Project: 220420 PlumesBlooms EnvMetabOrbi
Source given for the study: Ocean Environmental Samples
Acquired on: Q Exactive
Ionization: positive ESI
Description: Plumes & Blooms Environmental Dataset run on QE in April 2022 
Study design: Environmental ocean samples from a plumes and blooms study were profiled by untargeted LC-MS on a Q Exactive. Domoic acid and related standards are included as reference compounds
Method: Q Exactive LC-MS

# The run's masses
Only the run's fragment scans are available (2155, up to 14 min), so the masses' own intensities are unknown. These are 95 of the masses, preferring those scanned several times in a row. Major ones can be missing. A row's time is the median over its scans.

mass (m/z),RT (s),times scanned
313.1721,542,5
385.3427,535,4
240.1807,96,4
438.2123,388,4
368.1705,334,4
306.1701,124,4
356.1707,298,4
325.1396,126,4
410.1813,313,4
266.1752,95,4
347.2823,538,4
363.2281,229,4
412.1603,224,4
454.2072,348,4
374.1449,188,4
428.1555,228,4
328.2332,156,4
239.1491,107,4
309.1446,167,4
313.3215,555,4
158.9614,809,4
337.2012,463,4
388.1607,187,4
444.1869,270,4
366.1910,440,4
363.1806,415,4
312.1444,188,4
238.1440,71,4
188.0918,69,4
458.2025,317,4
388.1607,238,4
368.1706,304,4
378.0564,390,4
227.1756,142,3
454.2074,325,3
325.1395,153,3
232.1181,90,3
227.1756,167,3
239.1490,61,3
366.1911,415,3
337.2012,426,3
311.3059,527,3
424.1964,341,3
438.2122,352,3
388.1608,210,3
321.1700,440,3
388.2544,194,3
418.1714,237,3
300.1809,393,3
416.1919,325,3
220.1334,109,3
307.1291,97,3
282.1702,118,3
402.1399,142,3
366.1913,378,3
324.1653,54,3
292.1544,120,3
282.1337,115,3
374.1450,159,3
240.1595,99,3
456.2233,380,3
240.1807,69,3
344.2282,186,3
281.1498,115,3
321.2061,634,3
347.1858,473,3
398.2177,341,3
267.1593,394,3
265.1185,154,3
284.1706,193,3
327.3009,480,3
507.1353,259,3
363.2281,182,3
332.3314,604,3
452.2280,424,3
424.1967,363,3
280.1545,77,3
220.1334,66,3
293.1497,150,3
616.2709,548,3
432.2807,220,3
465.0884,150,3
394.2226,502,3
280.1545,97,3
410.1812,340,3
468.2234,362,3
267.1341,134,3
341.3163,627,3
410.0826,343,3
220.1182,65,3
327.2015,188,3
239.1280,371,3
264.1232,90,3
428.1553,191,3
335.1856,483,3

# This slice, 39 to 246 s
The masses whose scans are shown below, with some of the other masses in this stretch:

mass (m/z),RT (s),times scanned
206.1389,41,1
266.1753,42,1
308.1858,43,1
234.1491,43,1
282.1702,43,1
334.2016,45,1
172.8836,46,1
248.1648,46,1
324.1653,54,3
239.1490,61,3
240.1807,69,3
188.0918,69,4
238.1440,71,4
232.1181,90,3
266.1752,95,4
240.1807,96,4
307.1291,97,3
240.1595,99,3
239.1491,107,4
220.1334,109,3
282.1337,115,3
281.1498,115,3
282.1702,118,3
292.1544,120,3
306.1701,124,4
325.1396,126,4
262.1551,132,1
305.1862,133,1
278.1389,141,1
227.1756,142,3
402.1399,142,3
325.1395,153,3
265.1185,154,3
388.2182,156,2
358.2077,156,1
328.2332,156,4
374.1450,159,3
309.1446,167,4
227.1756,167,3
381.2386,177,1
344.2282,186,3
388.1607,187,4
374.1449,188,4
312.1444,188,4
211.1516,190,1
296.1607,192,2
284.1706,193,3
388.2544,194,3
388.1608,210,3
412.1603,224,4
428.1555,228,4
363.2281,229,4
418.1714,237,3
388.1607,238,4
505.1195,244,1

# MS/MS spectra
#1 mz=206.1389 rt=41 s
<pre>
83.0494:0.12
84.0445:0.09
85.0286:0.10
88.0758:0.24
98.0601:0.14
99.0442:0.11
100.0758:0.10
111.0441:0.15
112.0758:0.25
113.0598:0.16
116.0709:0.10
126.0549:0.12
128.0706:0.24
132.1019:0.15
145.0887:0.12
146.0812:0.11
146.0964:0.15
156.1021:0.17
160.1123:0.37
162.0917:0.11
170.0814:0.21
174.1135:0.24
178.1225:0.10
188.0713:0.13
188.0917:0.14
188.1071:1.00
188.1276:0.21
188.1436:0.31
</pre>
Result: Composition C9H20NO4+; not identified further.

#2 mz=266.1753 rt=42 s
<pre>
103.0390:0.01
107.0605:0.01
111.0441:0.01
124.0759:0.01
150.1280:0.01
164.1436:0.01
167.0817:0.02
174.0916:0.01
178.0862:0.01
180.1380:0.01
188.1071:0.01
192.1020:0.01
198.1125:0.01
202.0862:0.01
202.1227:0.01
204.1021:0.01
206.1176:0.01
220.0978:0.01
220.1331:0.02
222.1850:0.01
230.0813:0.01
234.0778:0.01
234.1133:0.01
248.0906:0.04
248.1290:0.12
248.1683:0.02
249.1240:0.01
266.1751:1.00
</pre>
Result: Composition C15H24NO3+; not identified further. This scan alone may not settle the call.

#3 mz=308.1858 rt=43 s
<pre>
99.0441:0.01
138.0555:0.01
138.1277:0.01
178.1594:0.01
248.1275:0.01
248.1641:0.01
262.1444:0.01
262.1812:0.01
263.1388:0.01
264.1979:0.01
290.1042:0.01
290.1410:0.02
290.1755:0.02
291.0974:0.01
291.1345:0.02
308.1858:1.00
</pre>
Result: Ion formula probably C17H26NO4+. This scan alone may not settle the call.

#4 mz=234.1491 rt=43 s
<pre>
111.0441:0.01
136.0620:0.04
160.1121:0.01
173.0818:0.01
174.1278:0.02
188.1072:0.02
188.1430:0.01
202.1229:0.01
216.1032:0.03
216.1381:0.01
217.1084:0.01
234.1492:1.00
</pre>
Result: Composition C14H20NO2+; not identified further.
Peak formulas, by exact mass: m/z 111.0441 C6H7O2+; m/z 160.1121 C11H14N+ (C3H6O2 lost); m/z 174.1278 C12H16N+ (C2H4O2 lost); m/z 188.1072 C12H14NO+ (C2H6O lost); m/z 188.1430 C13H18N+ (CH2O2 lost); m/z 202.1229 C13H16NO+ (CH4O lost); m/z 216.1381 C14H18NO+ (H2O lost); m/z 234.1492 C14H20NO2+ (precursor)

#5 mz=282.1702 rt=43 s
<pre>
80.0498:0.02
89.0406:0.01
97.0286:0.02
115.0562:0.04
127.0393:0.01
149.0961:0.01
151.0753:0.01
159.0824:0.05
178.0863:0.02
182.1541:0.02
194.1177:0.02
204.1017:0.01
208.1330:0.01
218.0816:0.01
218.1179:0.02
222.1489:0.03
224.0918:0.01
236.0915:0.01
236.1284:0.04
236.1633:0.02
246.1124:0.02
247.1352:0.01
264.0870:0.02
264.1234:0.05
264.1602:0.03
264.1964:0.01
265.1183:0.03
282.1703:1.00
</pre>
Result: Composition C15H24NO4+; not identified further. This scan alone may not settle the call.
Peak formulas, by exact mass: m/z 80.0498 C5H6N+; m/z 97.0286 C5H5O2+; m/z 127.0393 C6H7O3+; m/z 149.0961 C10H13O+; m/z 151.0753 C9H11O2+; m/z 178.0863 C10H12NO2+; m/z 182.1541 C11H20NO+; m/z 194.1177 C11H16NO2+ (C4H8O2 lost); m/z 204.1017 C12H14NO2+; m/z 208.1330 C12H18NO2+ (C3H6O2 lost); m/z 218.1179 C13H16NO2+; m/z 222.1489 C13H20NO2+ (C2H4O2 lost); m/z 224.0918 C11H14NO4+ (C4H10 lost); m/z 236.1284 C13H18NO3+ (C2H6O lost); m/z 264.1602 C15H22NO3+ (H2O lost); m/z 282.1703 C15H24NO4+ (precursor)

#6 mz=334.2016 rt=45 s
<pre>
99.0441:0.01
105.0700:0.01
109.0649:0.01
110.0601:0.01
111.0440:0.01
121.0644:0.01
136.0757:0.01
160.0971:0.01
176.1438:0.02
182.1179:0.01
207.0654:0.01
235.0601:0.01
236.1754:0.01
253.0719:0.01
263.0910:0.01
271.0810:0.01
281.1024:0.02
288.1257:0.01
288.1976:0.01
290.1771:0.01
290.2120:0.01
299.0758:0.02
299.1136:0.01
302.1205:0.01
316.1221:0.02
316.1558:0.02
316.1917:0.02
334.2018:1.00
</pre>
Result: Ion formula probably C19H28NO4+.
Peak formulas, by exact mass: m/z 99.0441 C5H7O2+; m/z 105.0700 C8H9+; m/z 109.0649 C7H9O+; m/z 110.0601 C6H8NO+; m/z 111.0440 C6H7O2+; m/z 121.0644 C8H9O+; m/z 136.0757 C8H10NO+; m/z 160.0971 C7H14NO3+; m/z 176.1438 C12H18N+; m/z 182.1179 C10H16NO2+; m/z 207.0654 C11H11O4+; m/z 290.2120 C18H28NO2+ (CO2 lost); m/z 316.1917 C19H26NO3+ (H2O lost); m/z 334.2018 C19H28NO4+ (precursor)

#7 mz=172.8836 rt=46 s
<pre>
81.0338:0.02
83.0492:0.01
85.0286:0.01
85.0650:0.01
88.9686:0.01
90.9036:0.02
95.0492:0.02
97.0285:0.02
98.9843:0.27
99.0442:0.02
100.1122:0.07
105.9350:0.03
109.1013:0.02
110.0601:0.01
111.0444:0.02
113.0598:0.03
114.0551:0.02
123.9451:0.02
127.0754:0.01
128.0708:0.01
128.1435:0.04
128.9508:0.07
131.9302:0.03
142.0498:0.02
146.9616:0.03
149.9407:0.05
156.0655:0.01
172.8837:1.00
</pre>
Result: No confident formula. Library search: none.

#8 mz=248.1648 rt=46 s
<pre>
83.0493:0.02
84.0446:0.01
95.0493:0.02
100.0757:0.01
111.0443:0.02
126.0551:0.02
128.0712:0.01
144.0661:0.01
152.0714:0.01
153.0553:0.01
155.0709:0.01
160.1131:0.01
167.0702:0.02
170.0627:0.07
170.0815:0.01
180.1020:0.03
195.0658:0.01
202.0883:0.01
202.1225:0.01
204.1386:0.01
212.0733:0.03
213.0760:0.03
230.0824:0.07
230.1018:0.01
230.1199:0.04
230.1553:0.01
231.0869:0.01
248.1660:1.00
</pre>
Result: Ion formula probably C15H22NO2+.

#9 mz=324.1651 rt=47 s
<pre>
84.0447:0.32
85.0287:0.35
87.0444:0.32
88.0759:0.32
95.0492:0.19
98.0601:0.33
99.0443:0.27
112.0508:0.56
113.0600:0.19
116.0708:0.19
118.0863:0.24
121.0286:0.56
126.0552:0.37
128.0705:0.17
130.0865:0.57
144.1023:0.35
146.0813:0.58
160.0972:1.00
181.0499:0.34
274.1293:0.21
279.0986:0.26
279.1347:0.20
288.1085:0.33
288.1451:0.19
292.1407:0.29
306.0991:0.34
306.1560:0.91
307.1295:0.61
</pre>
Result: Ion C13H26NO8+, likely [M+H]+ of C13H25NO8; structure open.
Peak formulas, by exact mass: m/z 84.0447 C4H6NO+; m/z 85.0287 C4H5O2+; m/z 87.0444 C4H7O2+; m/z 88.0759 C4H10NO+; m/z 95.0492 C6H7O+; m/z 98.0601 C5H8NO+; m/z 99.0443 C5H7O2+; m/z 113.0600 C6H9O2+; m/z 116.0708 C5H10NO2+; m/z 118.0863 C5H12NO2+; m/z 121.0286 C7H5O2+; m/z 126.0552 C6H8NO2+; m/z 128.0705 C6H10NO2+; m/z 130.0865 C6H12NO2+; m/z 144.1023 C7H14NO2+; m/z 146.0813 C6H12NO3+; m/z 160.0972 C7H14NO3+; m/z 274.1293 C12H20NO6+; m/z 288.1451 C13H22NO6+ (2 H2O lost); m/z 306.1560 C13H24NO7+ (H2O lost)

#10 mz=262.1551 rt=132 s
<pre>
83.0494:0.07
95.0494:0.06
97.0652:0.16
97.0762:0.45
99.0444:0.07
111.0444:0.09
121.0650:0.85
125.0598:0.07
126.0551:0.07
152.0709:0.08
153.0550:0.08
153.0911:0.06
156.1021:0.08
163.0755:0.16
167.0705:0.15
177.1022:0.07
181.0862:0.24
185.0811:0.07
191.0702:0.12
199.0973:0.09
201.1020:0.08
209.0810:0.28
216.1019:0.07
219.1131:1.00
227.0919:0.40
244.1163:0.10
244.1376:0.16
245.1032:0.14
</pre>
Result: Composition C14H20N3O2+; not identified further.
Peak formulas, by exact mass: m/z 83.0494 C5H7O+; m/z 95.0494 C6H7O+; m/z 97.0652 C6H9O+; m/z 97.0762 C5H9N2+; m/z 99.0444 C5H7O2+; m/z 111.0444 C6H7O2+; m/z 121.0650 C8H9O+; m/z 125.0598 C7H9O2+; m/z 126.0551 C6H8NO2+; m/z 152.0709 C8H10NO2+; m/z 153.0911 C9H13O2+; m/z 156.1021 C8H14NO2+; m/z 163.0755 C10H11O2+ (C4H9N3 lost); m/z 177.1022 C10H13N2O+ (C4H7NO lost); m/z 201.1020 C12H13N2O+ (C2H7NO lost); m/z 216.1019 C13H14NO2+ (CH6N2 lost); m/z 219.1131 C12H15N2O2+ (C2H5N lost)

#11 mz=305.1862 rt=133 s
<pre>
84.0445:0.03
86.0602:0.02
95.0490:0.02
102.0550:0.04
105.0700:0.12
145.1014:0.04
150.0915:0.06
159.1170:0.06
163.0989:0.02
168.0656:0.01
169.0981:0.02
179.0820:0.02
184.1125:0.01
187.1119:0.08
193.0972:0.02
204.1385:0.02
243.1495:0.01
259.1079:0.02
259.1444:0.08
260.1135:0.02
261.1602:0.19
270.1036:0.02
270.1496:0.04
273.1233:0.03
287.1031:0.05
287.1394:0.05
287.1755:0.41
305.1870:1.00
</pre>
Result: Composition C17H25N2O3+; not identified further.
Peak formulas, by exact mass: m/z 84.0445 C4H6NO+; m/z 95.0490 C6H7O+; m/z 102.0550 C4H8NO2+; m/z 105.0700 C8H9+; m/z 145.1014 C11H13+; m/z 150.0915 C9H12NO+; m/z 159.1170 C12H15+; m/z 169.0981 C8H13N2O2+; m/z 187.1119 C13H15O+; m/z 204.1385 C13H18NO+; m/z 259.1444 C15H19N2O2+ (C2H6O lost); m/z 261.1602 C15H21N2O2+ (C2H4O lost); m/z 270.1496 C17H20NO2+ (H2O + NH3 lost); m/z 287.1755 C17H23N2O2+ (H2O lost); m/z 305.1870 C17H25N2O3+ (precursor)

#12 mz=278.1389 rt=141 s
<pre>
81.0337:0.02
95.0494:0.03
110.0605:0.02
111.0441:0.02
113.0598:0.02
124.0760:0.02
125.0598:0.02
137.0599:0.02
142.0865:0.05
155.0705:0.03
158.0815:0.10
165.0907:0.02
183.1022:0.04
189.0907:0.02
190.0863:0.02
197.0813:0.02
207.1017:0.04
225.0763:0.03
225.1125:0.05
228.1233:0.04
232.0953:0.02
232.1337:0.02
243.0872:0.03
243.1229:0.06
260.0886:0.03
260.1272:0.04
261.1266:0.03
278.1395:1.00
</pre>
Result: Composition C15H20NO4+; not identified further. This scan alone may not settle the call.
Peak formulas, by exact mass: m/z 81.0337 C5H5O+; m/z 95.0494 C6H7O+; m/z 110.0605 C6H8NO+; m/z 111.0441 C6H7O2+; m/z 113.0598 C6H9O2+; m/z 124.0760 C7H10NO+; m/z 125.0598 C7H9O2+; m/z 137.0599 C8H9O2+; m/z 142.0865 C7H12NO2+; m/z 155.0705 C8H11O3+; m/z 158.0815 C7H12NO3+; m/z 165.0907 C10H13O2+; m/z 183.1022 C10H15O3+ (C5H5NO lost); m/z 189.0907 C12H13O2+ (C3H7NO2 lost); m/z 190.0863 C11H12NO2+ (C4H8O2 lost); m/z 197.0813 C10H13O4+ (C5H7N lost); m/z 207.1017 C12H15O3+ (C3H5NO lost); m/z 225.1125 C12H17O4+ (C3H3N lost); m/z 228.1233 C11H18NO4+ (C4H2 lost); m/z 232.1337 C14H18NO2+ (CH2O2 lost); m/z 278.1395 C15H20NO4+ (precursor)

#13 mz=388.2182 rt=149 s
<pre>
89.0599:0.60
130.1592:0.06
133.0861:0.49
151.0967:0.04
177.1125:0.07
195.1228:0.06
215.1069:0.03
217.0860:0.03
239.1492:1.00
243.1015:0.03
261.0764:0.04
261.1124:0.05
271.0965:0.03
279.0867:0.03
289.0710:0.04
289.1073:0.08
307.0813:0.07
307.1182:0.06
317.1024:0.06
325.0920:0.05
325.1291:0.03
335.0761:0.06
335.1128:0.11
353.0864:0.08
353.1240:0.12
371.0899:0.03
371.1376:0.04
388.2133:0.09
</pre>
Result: Ion C15H34NO10+, likely [M+NH4]+ of C15H30O10; structure open.
Peak formulas, by exact mass: m/z 89.0599 C4H9O2+; m/z 133.0861 C6H13O3+; m/z 151.0967 C6H15O4+; m/z 177.1125 C8H17O4+; m/z 195.1228 C8H19O5+; m/z 239.1492 C10H23O6+

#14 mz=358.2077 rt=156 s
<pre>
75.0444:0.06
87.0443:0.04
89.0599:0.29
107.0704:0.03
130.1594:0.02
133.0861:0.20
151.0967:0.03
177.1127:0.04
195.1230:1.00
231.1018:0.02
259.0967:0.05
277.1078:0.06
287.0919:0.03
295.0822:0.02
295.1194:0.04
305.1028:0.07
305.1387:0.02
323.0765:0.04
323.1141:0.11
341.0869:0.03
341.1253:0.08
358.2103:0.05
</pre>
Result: Ion C14H32NO9+, likely [M+NH4]+ of C14H28O9; structure open.
Peak formulas, by exact mass: m/z 75.0444 C3H7O2+; m/z 89.0599 C4H9O2+; m/z 133.0861 C6H13O3+; m/z 195.1230 C8H19O5+; m/z 358.2103 C14H32NO9+ (precursor)

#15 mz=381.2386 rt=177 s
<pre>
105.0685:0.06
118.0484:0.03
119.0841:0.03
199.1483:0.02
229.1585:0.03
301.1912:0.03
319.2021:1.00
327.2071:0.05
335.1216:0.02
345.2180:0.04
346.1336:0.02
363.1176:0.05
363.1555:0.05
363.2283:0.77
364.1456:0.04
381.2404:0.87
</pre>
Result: Ion formula probably C20H33N2O5+.
Peak formulas, by exact mass: m/z 319.2021 C18H27N2O3+ (C2H6O2 lost); m/z 327.2071 C20H27N2O2+ (3 H2O lost); m/z 363.2283 C20H31N2O4+ (H2O lost); m/z 381.2404 C20H33N2O5+ (precursor)

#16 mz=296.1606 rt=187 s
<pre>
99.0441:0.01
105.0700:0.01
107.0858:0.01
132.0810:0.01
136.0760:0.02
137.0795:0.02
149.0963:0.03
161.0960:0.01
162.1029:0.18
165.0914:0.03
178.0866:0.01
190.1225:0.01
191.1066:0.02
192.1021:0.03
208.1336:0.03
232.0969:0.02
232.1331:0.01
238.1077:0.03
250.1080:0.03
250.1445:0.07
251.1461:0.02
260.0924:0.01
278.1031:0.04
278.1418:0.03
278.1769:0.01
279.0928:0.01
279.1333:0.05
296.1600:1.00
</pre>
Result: Ion formula probably C14H22N3O4+. This ion alone may not settle the call.
Peak formulas, by exact mass: m/z 99.0441 C5H7O2+; m/z 105.0700 C8H9+; m/z 107.0858 C8H11+; m/z 132.0810 C9H10N+; m/z 136.0760 C8H10NO+; m/z 149.0963 C10H13O+; m/z 161.0960 C11H13O+; m/z 162.1029 C9H12N3+; m/z 165.0914 C10H13O2+; m/z 178.0866 C10H12NO2+; m/z 190.1225 C12H16NO+; m/z 191.1066 C12H15O2+; m/z 192.1021 C11H14NO2+; m/z 208.1336 C12H18NO2+ (C2H4N2O2 lost); m/z 232.0969 C13H14NO3+; m/z 238.1077 C12H16NO4+ (C2H6N2 lost); m/z 250.1080 C13H16NO4+ (CH6N2 lost); m/z 279.1333 C14H19N2O4+ (NH3 lost); m/z 296.1600 C14H22N3O4+ (precursor)

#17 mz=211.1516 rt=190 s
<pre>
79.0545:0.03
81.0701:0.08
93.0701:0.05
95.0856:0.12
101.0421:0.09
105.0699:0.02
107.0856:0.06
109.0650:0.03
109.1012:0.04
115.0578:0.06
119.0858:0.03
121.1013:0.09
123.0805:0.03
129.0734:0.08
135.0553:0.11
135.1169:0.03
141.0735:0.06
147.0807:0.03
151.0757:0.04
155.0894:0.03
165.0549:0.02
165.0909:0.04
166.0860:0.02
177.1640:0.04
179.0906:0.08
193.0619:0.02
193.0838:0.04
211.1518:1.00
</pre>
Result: Composition C13H23S+; not identified further.
Peak formulas, by exact mass: m/z 79.0545 C6H7+; m/z 81.0701 C6H9+; m/z 93.0701 C7H9+; m/z 95.0856 C7H11+; m/z 101.0421 C5H9S+; m/z 105.0699 C8H9+; m/z 107.0856 C8H11+; m/z 109.1012 C8H13+; m/z 115.0578 C6H11S+ (C7H12 lost); m/z 119.0858 C9H11+; m/z 121.1013 C9H13+ (C4H10S lost); m/z 129.0734 C7H13S+ (C6H10 lost); m/z 135.1169 C10H15+ (C3H8S lost); m/z 141.0735 C8H13S+ (C5H10 lost); m/z 155.0894 C9H15S+ (C4H8 lost); m/z 177.1640 C13H21+ (H2S lost); m/z 211.1518 C13H23S+ (precursor)

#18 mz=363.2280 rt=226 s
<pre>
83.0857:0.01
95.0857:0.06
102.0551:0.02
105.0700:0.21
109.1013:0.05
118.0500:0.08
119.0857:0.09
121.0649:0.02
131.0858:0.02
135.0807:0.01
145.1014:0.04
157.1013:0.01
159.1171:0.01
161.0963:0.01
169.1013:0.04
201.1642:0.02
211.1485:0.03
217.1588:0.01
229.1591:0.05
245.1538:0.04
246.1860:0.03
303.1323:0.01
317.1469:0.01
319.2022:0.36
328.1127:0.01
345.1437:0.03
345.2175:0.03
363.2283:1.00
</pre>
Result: Composition C20H31N2O4+; not identified further.
Peak formulas, by exact mass: m/z 95.0857 C7H11+; m/z 102.0551 C4H8NO2+; m/z 105.0700 C8H9+; m/z 109.1013 C8H13+; m/z 118.0500 C4H8NO3+; m/z 119.0857 C9H11+; m/z 121.0649 C8H9O+; m/z 131.0858 C10H11+; m/z 135.0807 C9H11O+; m/z 145.1014 C11H13+; m/z 169.1013 C13H13+; m/z 201.1642 C15H21+; m/z 211.1485 C16H19+; m/z 217.1588 C15H21O+; m/z 229.1591 C16H21O+; m/z 245.1538 C16H21O2+; m/z 246.1860 C16H24NO+; m/z 319.2022 C18H27N2O3+ (C2H4O lost); m/z 345.2175 C20H29N2O3+ (H2O lost); m/z 363.2283 C20H31N2O4+ (precursor)

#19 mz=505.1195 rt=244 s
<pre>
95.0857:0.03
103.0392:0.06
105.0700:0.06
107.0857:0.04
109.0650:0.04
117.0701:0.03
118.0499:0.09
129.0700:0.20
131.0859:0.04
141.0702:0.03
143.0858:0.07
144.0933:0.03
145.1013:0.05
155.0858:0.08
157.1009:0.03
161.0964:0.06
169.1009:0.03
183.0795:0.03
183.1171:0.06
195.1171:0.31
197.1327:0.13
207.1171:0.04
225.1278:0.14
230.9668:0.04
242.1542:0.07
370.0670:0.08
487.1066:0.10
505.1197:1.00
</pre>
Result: By mass alone: 169.1009 C13H13+, 157.1009 C12H13+, 155.0858 C12H11+, 145.1013 C11H13+, 143.0858 C11H11+, 141.0702 C11H9+, 131.0859 C10H11+, 129.0700 C10H9+, 118.0499 C4H8NO3+, 117.0701 C9H9+, 109.0650 C7H9O+, 107.0857 C8H11+, 105.0700 C8H9+, 103.0392 C4H7O3+, 95.0857 C7H11+. No confident formula. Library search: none.

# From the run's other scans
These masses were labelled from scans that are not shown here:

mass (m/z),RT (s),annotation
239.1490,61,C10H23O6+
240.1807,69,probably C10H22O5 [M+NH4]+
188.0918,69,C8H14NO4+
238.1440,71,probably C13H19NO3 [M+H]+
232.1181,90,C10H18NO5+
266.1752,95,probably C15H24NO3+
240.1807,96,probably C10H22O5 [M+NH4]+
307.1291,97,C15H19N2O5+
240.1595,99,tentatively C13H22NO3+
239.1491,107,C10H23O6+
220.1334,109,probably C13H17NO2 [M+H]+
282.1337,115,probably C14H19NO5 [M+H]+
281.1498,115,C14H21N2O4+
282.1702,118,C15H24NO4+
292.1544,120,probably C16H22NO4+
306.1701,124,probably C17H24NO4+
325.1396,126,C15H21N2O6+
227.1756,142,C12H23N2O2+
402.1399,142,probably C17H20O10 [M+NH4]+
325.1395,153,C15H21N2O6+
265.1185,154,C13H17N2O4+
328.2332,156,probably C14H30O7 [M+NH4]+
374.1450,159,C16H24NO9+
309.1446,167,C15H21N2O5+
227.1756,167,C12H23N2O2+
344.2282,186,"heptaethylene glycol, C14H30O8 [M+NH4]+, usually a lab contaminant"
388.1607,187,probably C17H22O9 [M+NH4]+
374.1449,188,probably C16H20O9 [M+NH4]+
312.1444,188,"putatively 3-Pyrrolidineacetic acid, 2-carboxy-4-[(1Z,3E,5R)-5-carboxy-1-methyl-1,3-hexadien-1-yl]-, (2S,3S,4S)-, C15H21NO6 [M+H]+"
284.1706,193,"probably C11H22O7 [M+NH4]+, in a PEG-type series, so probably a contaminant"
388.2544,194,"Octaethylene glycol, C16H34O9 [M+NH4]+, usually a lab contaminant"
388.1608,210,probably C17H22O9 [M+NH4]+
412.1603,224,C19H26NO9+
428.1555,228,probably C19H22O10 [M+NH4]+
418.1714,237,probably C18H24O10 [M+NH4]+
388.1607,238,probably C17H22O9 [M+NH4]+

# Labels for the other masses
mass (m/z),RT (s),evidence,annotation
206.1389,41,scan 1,probably C9H20NO4+
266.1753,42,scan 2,probably C15H24NO3+
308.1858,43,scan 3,tentatively C17H26NO4+
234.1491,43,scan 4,C14H20NO2+
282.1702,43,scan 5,probably C15H24NO4+
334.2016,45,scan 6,tentatively C19H28NO4+
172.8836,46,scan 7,unlabelled
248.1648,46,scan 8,tentatively C15H22NO2+
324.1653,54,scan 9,probably C13H25NO8 [M+H]+
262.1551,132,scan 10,C14H20N3O2+
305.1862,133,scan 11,C17H25N2O3+
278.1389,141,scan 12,probably C15H20NO4+
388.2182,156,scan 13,probably C15H30O10 [M+NH4]+
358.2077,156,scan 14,probably C14H28O9 [M+NH4]+
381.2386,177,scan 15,tentatively C20H33N2O5+
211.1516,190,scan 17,C13H23S+
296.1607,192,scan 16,tentatively C14H22N3O4+
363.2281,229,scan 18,C20H31N2O4+
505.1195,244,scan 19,unlabelled